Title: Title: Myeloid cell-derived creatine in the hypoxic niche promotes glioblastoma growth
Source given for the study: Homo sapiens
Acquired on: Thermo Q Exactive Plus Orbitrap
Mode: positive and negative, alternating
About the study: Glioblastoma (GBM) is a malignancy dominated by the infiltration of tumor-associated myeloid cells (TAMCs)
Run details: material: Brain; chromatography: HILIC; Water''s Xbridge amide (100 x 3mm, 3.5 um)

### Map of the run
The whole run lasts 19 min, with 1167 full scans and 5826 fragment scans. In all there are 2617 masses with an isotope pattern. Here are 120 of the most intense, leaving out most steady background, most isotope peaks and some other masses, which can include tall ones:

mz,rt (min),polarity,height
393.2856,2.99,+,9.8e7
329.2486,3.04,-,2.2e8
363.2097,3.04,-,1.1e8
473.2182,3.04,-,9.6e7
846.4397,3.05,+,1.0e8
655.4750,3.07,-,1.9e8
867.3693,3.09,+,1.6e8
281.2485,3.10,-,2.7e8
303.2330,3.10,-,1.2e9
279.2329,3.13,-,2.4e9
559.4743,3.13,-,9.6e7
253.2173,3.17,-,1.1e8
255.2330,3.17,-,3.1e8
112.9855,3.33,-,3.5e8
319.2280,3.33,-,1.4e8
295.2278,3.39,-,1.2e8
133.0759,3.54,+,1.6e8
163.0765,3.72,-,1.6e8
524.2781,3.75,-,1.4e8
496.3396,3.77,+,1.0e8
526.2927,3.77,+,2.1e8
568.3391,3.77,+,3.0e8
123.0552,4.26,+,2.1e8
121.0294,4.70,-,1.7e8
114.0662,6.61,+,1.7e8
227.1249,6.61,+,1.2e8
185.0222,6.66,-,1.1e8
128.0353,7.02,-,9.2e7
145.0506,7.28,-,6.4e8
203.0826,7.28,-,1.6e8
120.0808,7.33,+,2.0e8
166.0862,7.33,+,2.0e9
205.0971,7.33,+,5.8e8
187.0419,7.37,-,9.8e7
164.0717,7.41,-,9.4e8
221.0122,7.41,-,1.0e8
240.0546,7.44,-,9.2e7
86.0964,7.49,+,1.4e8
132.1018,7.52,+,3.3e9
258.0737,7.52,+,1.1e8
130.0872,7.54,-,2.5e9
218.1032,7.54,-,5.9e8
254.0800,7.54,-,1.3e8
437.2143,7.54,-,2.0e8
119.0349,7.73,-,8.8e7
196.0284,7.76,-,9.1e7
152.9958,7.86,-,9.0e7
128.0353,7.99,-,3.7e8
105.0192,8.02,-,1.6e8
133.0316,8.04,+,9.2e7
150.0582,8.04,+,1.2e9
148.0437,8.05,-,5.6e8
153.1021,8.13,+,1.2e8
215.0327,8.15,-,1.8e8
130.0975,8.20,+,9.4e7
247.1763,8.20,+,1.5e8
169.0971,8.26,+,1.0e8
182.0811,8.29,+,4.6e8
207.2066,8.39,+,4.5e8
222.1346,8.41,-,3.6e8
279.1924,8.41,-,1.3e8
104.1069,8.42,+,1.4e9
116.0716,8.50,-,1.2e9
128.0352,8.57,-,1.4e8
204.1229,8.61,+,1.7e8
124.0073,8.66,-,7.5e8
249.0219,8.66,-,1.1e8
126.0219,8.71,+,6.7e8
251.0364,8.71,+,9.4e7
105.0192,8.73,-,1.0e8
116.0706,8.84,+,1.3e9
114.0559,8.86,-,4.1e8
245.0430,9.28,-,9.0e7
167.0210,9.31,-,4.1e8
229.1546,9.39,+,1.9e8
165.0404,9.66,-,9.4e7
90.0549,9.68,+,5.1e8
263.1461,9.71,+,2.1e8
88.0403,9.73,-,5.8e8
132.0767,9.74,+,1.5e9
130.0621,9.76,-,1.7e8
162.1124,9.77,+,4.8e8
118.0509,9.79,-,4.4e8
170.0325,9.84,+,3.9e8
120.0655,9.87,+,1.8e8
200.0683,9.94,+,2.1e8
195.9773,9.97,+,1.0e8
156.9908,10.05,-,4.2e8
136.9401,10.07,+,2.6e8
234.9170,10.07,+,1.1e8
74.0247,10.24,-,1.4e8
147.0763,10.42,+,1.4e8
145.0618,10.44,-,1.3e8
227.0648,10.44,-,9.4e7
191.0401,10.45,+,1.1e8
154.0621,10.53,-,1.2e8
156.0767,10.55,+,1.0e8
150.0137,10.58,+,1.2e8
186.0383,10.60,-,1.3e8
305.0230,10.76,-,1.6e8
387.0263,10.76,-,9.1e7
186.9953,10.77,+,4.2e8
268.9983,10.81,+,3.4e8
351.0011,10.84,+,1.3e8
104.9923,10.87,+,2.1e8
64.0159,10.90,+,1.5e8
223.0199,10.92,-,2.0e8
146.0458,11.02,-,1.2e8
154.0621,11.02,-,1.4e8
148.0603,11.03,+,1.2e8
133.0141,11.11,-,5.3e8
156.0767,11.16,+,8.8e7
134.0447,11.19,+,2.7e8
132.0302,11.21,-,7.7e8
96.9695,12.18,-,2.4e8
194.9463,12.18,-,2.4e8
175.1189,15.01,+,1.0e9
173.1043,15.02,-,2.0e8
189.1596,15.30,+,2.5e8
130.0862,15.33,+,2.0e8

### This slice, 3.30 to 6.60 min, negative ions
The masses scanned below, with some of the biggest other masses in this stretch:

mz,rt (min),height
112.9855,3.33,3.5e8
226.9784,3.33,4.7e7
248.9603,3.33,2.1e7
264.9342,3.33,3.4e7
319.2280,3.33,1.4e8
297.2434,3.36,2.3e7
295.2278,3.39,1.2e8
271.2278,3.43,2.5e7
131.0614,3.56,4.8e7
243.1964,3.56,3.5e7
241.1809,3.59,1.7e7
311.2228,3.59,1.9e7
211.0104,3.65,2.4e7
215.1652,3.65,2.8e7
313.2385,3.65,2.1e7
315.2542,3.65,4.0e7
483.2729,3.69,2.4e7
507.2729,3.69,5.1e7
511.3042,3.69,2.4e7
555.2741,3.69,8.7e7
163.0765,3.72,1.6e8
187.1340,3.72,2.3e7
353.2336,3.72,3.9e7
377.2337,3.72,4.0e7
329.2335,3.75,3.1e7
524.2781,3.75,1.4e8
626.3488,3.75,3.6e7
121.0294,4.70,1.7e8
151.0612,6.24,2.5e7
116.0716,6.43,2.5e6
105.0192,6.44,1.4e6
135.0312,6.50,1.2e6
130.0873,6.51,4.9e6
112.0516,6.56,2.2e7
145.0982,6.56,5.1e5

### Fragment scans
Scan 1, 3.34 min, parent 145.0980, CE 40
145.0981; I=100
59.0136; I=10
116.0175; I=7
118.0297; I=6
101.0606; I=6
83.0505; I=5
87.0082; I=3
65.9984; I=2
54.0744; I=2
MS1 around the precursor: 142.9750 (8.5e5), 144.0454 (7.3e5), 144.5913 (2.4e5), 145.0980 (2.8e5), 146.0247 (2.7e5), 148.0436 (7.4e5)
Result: Tentative composition C6H13N2O2-. Confidence 0.51.
Peak assignments:
m/z 145.0981 precursor
m/z 101.0606 C5H9O2- (loss of CH4N2)
m/z 83.0505 C5H7O- (loss of CH6N2O)
m/z 65.9984 C3NO-
m/z 59.0136 C2H3O2- (loss of C4H10N2)

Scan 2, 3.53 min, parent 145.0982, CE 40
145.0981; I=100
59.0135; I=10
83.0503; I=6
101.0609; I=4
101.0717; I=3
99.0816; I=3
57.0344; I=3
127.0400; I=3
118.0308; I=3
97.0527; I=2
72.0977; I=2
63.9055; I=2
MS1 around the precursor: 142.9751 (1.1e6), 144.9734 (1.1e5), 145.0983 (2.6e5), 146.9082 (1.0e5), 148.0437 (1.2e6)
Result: Ion formula C6H13N2O2-; adduct and structure open. Confidence 1.00.
Peak assignments:
m/z 145.0981 precursor
m/z 101.0717 C4H9N2O- (loss of C2H4O)
m/z 101.0609 C5H9O2- (loss of CH4N2)
m/z 83.0503 C5H7O- (loss of CH6N2O)
m/z 59.0135 C2H3O2- (loss of C4H10N2)
m/z 57.0344 C3H5O- (loss of C3H8N2O)

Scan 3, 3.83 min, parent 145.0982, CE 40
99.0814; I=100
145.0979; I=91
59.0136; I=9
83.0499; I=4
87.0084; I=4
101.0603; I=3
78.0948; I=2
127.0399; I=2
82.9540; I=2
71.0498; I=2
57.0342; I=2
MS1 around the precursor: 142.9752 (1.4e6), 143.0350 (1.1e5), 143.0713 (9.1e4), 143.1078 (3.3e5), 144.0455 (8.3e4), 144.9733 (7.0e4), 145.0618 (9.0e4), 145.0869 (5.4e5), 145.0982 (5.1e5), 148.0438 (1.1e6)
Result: Ion formula C6H13N2O2-; adduct and structure open. The spectrum may be mixed.

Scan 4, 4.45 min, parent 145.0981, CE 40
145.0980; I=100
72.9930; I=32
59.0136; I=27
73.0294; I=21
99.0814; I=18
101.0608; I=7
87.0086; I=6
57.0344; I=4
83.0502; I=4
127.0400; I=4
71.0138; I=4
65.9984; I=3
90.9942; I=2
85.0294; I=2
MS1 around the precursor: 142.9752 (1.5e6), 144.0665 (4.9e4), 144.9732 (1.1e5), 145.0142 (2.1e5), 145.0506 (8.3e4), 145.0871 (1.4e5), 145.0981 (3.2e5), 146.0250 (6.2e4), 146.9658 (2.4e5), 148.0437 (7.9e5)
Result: Ion formula C6H13N2O2-; adduct and structure open. Confidence 0.98. The spectrum may be mixed.
Peak assignments:
m/z 145.0980 precursor
m/z 101.0608 C5H9O2- (loss of CH4N2)
m/z 85.0294 C4H5O2- (loss of C2H8N2)
m/z 83.0502 C5H7O- (loss of CH6N2O)
m/z 73.0294 C3H5O2- (loss of C3H8N2)
m/z 71.0138 C3H3O2- (loss of C3H10N2)
m/z 65.9984 C3NO-
m/z 59.0136 C2H3O2- (loss of C4H10N2)
m/z 57.0344 C3H5O- (loss of C3H8N2O)

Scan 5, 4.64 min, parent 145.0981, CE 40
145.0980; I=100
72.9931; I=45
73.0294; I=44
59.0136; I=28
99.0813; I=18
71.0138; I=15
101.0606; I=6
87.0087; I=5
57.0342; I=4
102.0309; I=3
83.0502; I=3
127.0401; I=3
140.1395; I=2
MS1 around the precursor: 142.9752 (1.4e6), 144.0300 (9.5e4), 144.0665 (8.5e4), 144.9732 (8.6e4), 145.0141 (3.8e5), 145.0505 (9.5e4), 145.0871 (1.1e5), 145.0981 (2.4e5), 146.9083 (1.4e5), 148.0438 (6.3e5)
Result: Ion formula C6H13N2O2-; adduct and structure open. Confidence 0.98. The spectrum may be mixed.
Peak assignments:
m/z 145.0980 precursor
m/z 101.0606 C5H9O2- (loss of CH4N2)
m/z 83.0502 C5H7O- (loss of CH6N2O)
m/z 73.0294 C3H5O2- (loss of C3H8N2)
m/z 71.0138 C3H3O2- (loss of C3H10N2)
m/z 59.0136 C2H3O2- (loss of C4H10N2)
m/z 57.0342 C3H5O- (loss of C3H8N2O)

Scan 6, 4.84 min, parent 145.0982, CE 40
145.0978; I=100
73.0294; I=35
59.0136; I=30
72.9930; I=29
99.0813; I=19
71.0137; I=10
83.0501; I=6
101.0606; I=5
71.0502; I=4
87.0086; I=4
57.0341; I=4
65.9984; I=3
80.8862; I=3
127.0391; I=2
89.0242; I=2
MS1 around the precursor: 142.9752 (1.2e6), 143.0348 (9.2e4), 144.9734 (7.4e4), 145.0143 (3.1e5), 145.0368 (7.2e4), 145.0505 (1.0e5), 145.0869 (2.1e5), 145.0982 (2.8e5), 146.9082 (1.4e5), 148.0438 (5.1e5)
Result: Ion formula C6H13N2O2-; adduct and structure open. Confidence 0.98.
Peak assignments:
m/z 145.0978 precursor
m/z 101.0606 C5H9O2- (loss of CH4N2)
m/z 83.0501 C5H7O- (loss of CH6N2O)
m/z 73.0294 C3H5O2- (loss of C3H8N2)
m/z 71.0502 C4H7O- (loss of C2H6N2O)
m/z 71.0137 C3H3O2- (loss of C3H10N2)
m/z 65.9984 C3NO-
m/z 59.0136 C2H3O2- (loss of C4H10N2)
m/z 57.0341 C3H5O- (loss of C3H8N2O)

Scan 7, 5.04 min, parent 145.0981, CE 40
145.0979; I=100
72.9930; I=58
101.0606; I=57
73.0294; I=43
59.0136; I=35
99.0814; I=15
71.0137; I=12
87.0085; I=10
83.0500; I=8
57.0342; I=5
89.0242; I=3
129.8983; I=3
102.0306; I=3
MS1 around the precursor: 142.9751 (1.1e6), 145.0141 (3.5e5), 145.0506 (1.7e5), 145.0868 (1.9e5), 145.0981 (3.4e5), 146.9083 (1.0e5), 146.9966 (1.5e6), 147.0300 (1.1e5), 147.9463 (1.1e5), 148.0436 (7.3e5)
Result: Ion formula C6H13N2O2-; adduct and structure open. Confidence 0.98. The spectrum may be mixed.
Peak assignments:
m/z 145.0979 precursor
m/z 101.0606 C5H9O2- (loss of CH4N2)
m/z 83.0500 C5H7O- (loss of CH6N2O)
m/z 73.0294 C3H5O2- (loss of C3H8N2)
m/z 71.0137 C3H3O2- (loss of C3H10N2)
m/z 59.0136 C2H3O2- (loss of C4H10N2)
m/z 57.0342 C3H5O- (loss of C3H8N2O)

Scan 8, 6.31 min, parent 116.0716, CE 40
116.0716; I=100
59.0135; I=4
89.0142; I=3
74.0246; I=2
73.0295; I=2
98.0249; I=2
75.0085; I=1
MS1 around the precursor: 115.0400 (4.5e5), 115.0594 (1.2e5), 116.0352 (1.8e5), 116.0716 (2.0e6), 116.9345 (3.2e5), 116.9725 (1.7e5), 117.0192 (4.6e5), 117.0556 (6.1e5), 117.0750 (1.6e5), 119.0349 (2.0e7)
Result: Ion formula C5H10NO2-; adduct and structure open. Confidence 1.00.
Peak assignments:
m/z 116.0716 precursor
m/z 74.0246 C2H4NO2- (loss of C3H6)
m/z 73.0295 C3H5O2- (loss of C2H5N)
m/z 59.0135 C2H3O2- (loss of C3H7N)

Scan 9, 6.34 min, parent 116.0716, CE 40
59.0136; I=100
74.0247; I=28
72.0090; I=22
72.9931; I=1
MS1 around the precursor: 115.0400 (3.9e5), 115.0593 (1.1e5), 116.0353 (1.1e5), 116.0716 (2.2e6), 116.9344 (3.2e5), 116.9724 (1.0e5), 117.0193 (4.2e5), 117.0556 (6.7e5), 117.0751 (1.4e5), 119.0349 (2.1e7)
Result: Ion formula C5H10NO2-; adduct and structure open. Confidence 1.00. Class: Carboxylic acids and derivatives.
Peak assignments:
m/z 74.0247 C2H4NO2- (loss of C3H6)
m/z 72.0090 C2H2NO2- (loss of C3H8)
m/z 59.0136 C2H3O2- (loss of C3H7N)

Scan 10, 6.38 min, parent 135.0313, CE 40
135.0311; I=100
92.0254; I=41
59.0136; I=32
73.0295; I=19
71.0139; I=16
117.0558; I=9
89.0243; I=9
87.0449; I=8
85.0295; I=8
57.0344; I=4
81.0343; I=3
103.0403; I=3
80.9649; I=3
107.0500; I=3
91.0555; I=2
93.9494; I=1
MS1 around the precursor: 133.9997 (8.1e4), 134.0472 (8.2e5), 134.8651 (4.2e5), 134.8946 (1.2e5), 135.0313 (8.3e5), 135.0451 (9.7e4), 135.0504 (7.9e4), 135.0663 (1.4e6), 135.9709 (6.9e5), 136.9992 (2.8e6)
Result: Ion formula C5H3N4O-; adduct and structure open. The spectrum may be mixed.

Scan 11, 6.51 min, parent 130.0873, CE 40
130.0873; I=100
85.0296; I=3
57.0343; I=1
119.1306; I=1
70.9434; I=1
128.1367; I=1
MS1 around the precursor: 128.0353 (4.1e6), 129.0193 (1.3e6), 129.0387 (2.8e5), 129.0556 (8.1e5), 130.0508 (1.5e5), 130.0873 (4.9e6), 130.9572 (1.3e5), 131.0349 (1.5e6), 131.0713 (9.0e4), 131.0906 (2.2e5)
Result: Ion formula C6H12NO2-; adduct and structure open. Confidence 0.98.
Peak assignments:
m/z 130.0873 precursor
m/z 85.0296 C4H5O2- (loss of C2H7N)
m/z 57.0343 C3H5O- (loss of C3H7NO)

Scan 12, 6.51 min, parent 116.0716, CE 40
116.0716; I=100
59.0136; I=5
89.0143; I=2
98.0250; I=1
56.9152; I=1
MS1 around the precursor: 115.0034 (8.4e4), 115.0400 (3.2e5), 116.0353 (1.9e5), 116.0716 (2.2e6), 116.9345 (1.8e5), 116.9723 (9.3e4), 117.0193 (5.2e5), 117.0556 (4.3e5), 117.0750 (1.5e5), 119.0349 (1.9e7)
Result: Ion formula C5H10NO2-; adduct and structure open. Confidence 1.00.
Peak assignments:
m/z 116.0716 precursor
m/z 59.0136 C2H3O2- (loss of C3H7N)

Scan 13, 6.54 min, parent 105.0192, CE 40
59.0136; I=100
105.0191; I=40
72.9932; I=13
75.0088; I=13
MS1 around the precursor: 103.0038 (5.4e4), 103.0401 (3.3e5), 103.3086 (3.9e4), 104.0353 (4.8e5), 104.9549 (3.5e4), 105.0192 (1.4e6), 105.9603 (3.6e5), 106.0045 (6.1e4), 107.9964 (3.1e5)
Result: Ion formula C3H5O4-; adduct and structure open. Confidence 1.00.
Peak assignments:
m/z 105.0191 precursor
m/z 75.0088 C2H3O3- (loss of CH2O)
m/z 72.9932 C2HO3- (loss of CH4O)
m/z 59.0136 C2H3O2- (loss of CH2O2)

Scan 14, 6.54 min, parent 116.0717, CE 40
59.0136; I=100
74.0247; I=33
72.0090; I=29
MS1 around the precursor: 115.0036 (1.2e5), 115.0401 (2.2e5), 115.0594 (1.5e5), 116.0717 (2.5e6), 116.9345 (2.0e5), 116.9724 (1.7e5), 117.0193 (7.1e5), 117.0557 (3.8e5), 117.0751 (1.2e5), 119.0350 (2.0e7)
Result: Ion formula C5H10NO2-; adduct and structure open. Confidence 1.00. Class: Carboxylic acids and derivatives.
Peak assignments:
m/z 74.0247 C2H4NO2- (loss of C3H6)
m/z 72.0090 C2H2NO2- (loss of C3H8)
m/z 59.0136 C2H3O2- (loss of C3H7N)

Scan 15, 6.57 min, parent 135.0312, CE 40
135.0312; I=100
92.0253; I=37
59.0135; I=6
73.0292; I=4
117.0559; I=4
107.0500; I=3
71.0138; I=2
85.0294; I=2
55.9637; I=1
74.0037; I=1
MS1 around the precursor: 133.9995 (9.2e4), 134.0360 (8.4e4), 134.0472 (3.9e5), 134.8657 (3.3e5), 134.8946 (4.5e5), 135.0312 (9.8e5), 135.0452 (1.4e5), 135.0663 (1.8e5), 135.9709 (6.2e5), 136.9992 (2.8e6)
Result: Ion formula C5H3N4O-; adduct and structure open. Confidence 0.99.
Peak assignments:
m/z 135.0312 precursor
m/z 92.0253 C4H2N3- (loss of HNCO)

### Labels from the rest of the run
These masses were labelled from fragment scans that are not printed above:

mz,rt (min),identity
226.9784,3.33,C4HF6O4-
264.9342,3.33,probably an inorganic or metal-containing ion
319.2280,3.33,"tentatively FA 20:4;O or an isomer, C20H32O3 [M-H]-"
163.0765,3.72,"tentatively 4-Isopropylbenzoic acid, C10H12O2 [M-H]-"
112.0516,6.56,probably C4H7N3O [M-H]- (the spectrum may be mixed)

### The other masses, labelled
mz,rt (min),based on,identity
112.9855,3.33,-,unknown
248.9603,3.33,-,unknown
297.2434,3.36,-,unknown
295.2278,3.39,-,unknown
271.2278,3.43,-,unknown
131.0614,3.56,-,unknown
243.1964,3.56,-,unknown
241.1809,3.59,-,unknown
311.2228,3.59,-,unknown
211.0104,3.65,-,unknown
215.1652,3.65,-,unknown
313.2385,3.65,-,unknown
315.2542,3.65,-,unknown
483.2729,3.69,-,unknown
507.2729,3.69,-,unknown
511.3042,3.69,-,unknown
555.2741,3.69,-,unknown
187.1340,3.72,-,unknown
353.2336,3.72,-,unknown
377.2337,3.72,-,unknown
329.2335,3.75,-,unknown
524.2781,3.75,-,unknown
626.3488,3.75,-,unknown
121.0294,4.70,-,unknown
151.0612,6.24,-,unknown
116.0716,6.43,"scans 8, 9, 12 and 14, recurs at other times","C5H10NO2- (perhaps background, or a peak's tail)"
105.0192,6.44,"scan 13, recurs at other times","C3H5O4- (perhaps background, or a peak's tail)"
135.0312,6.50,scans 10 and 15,probably C5H3N4O- (the spectrum may be mixed)
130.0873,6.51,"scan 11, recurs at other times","C6H12NO2- (perhaps background, or a peak's tail)"
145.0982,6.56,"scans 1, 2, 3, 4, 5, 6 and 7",tentatively C6H13N2O2-